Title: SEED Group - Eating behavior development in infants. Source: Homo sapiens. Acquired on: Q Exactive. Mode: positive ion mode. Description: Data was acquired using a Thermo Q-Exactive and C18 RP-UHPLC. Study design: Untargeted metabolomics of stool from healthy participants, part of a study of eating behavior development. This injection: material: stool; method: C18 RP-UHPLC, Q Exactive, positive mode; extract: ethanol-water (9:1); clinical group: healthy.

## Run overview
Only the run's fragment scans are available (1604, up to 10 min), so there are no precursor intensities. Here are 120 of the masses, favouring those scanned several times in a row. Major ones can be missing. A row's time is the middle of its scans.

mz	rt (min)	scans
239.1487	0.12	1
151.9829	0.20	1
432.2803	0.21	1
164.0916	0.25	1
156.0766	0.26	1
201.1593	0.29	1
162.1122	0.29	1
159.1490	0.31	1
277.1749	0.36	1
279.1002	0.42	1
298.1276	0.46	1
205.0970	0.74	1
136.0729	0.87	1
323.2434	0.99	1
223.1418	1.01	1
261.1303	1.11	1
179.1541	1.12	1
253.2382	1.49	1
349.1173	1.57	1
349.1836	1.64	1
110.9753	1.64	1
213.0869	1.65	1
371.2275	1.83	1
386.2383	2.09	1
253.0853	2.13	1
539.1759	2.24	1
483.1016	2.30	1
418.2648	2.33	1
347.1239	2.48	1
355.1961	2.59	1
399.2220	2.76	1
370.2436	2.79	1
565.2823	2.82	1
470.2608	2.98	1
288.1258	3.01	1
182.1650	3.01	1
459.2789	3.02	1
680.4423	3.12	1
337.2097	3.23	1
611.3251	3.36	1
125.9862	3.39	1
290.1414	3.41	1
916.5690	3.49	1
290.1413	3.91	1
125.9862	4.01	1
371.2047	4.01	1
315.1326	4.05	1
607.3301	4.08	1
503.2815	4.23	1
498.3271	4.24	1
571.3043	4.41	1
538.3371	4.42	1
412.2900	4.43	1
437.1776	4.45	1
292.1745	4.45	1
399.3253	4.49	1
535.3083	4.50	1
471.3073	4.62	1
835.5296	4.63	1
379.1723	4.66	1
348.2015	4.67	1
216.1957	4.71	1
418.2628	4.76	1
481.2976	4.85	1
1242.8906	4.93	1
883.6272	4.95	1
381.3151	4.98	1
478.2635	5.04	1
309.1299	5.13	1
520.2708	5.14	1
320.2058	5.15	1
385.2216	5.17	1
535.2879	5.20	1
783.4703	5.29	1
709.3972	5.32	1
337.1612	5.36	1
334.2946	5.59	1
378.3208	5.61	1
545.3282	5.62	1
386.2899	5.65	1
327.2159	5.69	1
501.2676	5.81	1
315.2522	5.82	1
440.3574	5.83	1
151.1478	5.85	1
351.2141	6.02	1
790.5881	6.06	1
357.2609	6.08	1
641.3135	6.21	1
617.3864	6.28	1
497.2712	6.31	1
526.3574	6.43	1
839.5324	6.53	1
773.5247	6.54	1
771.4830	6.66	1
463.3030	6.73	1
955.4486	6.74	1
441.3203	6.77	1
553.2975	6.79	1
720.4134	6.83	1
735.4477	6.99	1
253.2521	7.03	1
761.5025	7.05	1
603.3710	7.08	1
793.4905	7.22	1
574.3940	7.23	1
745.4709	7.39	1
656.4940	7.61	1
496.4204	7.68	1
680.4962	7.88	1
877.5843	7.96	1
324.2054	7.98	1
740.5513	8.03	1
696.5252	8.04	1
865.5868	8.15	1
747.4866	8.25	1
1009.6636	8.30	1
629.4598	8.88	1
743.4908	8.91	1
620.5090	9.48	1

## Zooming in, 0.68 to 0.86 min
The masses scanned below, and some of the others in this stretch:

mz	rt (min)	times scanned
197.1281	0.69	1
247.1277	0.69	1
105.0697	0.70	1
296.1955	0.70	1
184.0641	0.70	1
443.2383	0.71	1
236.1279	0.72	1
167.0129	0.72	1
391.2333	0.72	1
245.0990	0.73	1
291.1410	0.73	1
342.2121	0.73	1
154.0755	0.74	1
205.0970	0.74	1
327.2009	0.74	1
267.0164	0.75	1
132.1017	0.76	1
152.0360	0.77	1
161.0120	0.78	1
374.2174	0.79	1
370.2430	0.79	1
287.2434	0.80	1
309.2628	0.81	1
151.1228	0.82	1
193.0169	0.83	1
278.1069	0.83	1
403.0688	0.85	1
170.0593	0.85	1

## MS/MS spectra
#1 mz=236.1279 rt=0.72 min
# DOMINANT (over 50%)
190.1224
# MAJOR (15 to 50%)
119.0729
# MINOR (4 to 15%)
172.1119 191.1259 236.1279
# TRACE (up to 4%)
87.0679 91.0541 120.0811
Ion C13H18NO3+, likely [M+H]+ of C13H17NO3; structure open.
Structure candidates for C13H17NO3 [M+H]+, most likely first: CC(=O)C(C)NC(Cc1ccccc1)C(=O)O (in silico), p=0.19; not listed, p=0.81
Peak formulas, by exact mass: 236.1279 C13H18NO3+ precursor; 190.1224 C12H16NO+; 172.1119 C12H14N+; 119.0729 C8H9N+•

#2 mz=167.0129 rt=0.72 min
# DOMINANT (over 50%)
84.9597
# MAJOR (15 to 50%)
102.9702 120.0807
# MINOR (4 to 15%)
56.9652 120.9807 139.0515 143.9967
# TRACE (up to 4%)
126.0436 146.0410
Probably not a sample metabolite as such: calcium adduct ion, CaC5H7N2O2+.

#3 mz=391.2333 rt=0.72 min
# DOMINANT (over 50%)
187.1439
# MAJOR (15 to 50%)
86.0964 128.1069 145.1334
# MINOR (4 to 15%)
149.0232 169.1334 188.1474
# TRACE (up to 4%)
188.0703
Tentative composition C20H31N4O4+.
Peak formulas, by exact mass: 187.1439 C9H19N2O2+; 169.1334 C9H17N2O+; 149.0232 C8H5O3+; 145.1334 C7H17N2O+; 128.1069 C7H14NO+; 86.0964 C5H12N+

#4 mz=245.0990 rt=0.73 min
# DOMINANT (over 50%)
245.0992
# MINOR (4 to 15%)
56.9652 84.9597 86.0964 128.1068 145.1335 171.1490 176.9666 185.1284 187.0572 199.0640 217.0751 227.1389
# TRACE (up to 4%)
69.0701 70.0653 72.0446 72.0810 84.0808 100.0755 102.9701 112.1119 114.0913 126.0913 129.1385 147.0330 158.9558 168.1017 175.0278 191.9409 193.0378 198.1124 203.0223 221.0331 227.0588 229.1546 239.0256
Small ions: 126.0913 C7H12NO+, 114.0913 C6H12NO+, 100.0755 C5H10NO+, 86.0964 C5H12N+, 84.0808 C5H10N+, 69.0701 C5H9+. Often a marker: 86.0964 (leucine or isoleucine immonium), 84.0808 (lysine or pipecolate immonium); isomers are possible. No confident formula. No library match.

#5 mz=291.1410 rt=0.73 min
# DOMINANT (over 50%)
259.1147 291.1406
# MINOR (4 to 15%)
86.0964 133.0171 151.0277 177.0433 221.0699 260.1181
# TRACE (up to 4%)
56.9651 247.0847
Ion C11H24NaO7+, likely [M+Na]+ of C11H24O7; structure open. Another ion of the same compound would help confirm this.
Peak formulas, by exact mass: 291.1406 C11H24NaO7+ precursor; 259.1147 C10H20NaO6+

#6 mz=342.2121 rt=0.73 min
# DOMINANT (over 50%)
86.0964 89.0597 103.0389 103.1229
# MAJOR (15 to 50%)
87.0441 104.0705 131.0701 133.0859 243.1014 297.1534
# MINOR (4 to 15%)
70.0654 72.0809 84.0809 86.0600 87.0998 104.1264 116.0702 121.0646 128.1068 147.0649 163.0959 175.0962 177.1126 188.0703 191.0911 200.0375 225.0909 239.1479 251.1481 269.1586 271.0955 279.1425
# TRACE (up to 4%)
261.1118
Tentative composition C14H32NO8+.
Peak formulas, by exact mass: 297.1534 C12H25O8+; 269.1586 C11H25O7+; 251.1481 C11H23O6+; 239.1479 C10H23O6+; 177.1126 C8H17O4+; 175.0962 C8H15O4+; 163.0959 C7H15O4+; 147.0649 C6H11O4+; 131.0701 C6H11O3+; 121.0646 C8H9O+; 103.0389 C4H7O3+; 89.0597 C4H9O2+; 87.0441 C4H7O2+

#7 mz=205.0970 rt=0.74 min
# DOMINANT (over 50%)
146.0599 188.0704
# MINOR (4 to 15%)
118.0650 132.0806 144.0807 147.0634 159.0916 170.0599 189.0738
C11H12N2O2, seen as [M+H]+. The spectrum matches Tryptophan, NC(Cc1c[nH]c2ccccc12)C(=O)O (MSI level 2). Could also be O=C(O)CNCc1c[nH]c2ccccc12.
Peak formulas, by exact mass: 188.0704 C11H10NO2+; 170.0599 C11H8NO+; 159.0916 C10H11N2+; 146.0599 C9H8NO+; 144.0807 C10H10N+; 132.0806 C9H10N+; 118.0650 C8H8N+

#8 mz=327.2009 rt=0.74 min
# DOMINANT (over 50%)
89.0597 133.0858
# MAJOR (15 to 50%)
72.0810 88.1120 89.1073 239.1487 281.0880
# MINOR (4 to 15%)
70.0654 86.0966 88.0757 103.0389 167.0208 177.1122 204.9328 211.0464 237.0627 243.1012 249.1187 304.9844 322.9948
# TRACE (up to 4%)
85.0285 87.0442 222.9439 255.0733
heptaethylene glycol, OCCOCCOCCOCCOCCOCCOCCO; C14H30O8, [M+H]+. No standard was run.
Structure candidates for C14H30O8 [M+H]+, most likely first: heptaethylene glycol, OCCOCCOCCOCCOCCOCCOCCO, p=0.90; not listed, p=0.10
Peak formulas, by exact mass: 239.1487 C10H23O6+ from *OCCOCCOCCOCCOCCO; 177.1122 C8H17O4+ from *CCOCCOCCOCCO; 103.0389 C4H7O3+; 89.0597 C4H9O2+ from *CCOCCO

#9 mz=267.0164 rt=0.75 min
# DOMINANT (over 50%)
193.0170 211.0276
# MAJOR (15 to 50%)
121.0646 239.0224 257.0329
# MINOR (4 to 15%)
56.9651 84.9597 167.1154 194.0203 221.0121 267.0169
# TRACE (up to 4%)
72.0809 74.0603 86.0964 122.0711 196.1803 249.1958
Likely metal adduct ion.

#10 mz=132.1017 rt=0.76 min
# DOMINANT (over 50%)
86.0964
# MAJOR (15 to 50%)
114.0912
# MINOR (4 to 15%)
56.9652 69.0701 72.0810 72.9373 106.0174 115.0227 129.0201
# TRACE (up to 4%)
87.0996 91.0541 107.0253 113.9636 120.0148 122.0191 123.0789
Ion C6H14NO2+, likely [M+H]+ of C6H13NO2; structure open.
Structure candidates for C6H13NO2 [M+H]+, most likely first: Isoleucine, CCC(C)C(N)C(=O)O, p=0.07; Leucine, CC(C)CC(N)C(=O)O, p=0.07; not listed, p=0.86
Peak formulas, by exact mass: 114.0912 C6H12NO+; 86.0964 C5H12N+; 72.0810 C4H10N+; 69.0701 C5H9+

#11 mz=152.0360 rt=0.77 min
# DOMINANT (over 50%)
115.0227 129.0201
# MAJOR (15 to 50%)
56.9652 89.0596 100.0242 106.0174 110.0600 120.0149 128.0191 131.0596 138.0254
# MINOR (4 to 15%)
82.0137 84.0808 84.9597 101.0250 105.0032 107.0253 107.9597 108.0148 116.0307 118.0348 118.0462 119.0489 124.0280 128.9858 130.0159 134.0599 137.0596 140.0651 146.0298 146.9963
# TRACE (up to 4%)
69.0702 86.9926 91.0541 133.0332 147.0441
Small ions: 89.0596 C4H9O2+. Often a marker: 89.0596 (polyethylene glycol unit); isomers are possible. No confident formula. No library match.

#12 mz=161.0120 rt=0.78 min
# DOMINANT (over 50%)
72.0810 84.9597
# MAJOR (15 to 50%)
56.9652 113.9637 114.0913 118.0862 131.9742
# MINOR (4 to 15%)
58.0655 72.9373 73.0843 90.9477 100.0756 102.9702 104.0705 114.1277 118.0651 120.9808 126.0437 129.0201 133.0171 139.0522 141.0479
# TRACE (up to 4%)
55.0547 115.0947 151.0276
Probably not a sample metabolite as such: calcium adduct ion, CaC4H9O4+. This scan alone may not settle the call.

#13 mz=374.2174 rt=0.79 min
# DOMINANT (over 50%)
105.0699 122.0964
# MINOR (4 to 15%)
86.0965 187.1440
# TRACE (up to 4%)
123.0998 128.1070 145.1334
Small ions: 122.0964 C8H12N+, 105.0699 C8H9+, 86.0965 C5H12N+. No confident formula. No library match.

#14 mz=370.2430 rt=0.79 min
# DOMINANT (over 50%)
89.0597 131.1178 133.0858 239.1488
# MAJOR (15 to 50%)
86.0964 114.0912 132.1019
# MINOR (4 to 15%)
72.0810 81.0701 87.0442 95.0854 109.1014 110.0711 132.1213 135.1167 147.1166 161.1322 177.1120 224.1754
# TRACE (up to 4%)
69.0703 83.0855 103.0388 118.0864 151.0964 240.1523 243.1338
Small ions: 161.1322 C12H17+, 147.1166 C11H15+, 135.1167 C10H15+, 132.1019 C6H14NO2+, 131.1178 C6H15N2O+, 114.0912 C6H12NO+, 109.1014 C8H13+, 95.0854 C7H11+, 89.0597 C4H9O2+, 87.0442 C4H7O2+, 86.0964 C5H12N+, 72.0810 C4H10N+. Often a marker: 89.0597 (polyethylene glycol unit), 86.0964 (leucine or isoleucine immonium); isomers are possible. No confident formula. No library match.

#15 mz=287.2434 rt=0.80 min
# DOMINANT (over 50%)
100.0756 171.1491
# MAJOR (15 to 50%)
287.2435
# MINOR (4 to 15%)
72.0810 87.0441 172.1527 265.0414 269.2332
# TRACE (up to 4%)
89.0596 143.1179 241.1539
Likely N1,N12-Diacetylspermine, CC(=O)NCCCNCCCCNCCCNC(C)=O (C14H30N4O2, [M+H]+).
Structure candidates for C14H30N4O2 [M+H]+, most likely first: N1,N12-Diacetylspermine, CC(=O)NCCCNCCCCNCCCNC(C)=O, p=0.72; not listed, p=0.28
Peak formulas, by exact mass: 287.2435 C14H31N4O2+ precursor; 269.2332 C14H29N4O+; 171.1491 C9H19N2O+ from *CCCCNCCCNC(C)=O; 100.0756 C5H10NO+ from *CCCNC(C)=O; 87.0441 C4H7O2+; 72.0810 C4H10N+

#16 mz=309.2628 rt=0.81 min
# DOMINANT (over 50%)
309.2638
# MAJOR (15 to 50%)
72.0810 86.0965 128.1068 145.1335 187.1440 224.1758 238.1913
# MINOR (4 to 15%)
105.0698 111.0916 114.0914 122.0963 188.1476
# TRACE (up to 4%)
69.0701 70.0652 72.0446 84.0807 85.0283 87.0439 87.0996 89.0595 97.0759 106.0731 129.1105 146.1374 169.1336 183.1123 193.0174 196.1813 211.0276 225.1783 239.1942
Small ions: 145.1335 C7H17N2O+, 128.1068 C7H14NO+, 122.0963 C8H12N+, 114.0914 C6H12NO+, 105.0698 C8H9+, 86.0965 C5H12N+, 72.0810 C4H10N+. Often a marker: 86.0965 (leucine or isoleucine immonium); isomers are possible. No confident formula. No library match.

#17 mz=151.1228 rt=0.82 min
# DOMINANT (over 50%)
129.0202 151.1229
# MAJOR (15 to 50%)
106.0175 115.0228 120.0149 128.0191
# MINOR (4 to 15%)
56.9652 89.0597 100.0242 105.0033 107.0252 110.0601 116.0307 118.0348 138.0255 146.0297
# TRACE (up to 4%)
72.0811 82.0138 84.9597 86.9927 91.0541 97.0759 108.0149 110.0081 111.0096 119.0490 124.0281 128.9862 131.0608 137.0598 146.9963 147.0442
Small ions: 97.0759 C5H9N2+. No confident formula. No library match.

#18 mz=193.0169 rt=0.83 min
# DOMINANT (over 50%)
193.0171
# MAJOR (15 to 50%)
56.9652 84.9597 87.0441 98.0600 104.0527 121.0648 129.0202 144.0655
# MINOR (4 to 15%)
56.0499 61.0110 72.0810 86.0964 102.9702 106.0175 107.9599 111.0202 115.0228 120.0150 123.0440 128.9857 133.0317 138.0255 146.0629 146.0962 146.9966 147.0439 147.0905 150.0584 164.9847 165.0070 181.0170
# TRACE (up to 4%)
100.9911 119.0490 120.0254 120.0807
Losses from the precursor: C2H4 to 164.9847. Small ions: 87.0441 C4H7O2+. No confident formula. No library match.

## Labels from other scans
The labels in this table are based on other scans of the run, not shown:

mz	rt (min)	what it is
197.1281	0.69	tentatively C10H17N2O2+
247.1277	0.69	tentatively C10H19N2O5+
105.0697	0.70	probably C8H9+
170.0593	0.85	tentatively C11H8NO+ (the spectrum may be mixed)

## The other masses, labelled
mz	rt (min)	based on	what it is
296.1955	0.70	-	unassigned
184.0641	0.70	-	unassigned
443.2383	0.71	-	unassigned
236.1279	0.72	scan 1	probably C13H17NO3 [M+H]+
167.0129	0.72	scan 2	probably a calcium adduct ion
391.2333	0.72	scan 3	tentatively C20H31N4O4+
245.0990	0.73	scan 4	unassigned
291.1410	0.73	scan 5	probably C11H24O7 [M+Na]+
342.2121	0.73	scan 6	tentatively C14H32NO8+
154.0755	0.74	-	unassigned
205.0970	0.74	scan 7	putatively Tryptophan or an isomer, C11H12N2O2 [M+H]+
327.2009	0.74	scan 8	heptaethylene glycol, C14H30O8 [M+H]+, usually a lab contaminant
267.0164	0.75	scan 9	probably a metal adduct ion
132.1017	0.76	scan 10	probably C6H13NO2 [M+H]+
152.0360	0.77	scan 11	unassigned
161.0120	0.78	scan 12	probably a calcium adduct ion
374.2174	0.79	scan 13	unassigned
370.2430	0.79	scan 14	unassigned
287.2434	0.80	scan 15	likely N1,N12-Diacetylspermine, C14H30N4O2 [M+H]+
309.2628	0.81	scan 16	unassigned
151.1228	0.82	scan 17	unassigned
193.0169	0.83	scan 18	unassigned
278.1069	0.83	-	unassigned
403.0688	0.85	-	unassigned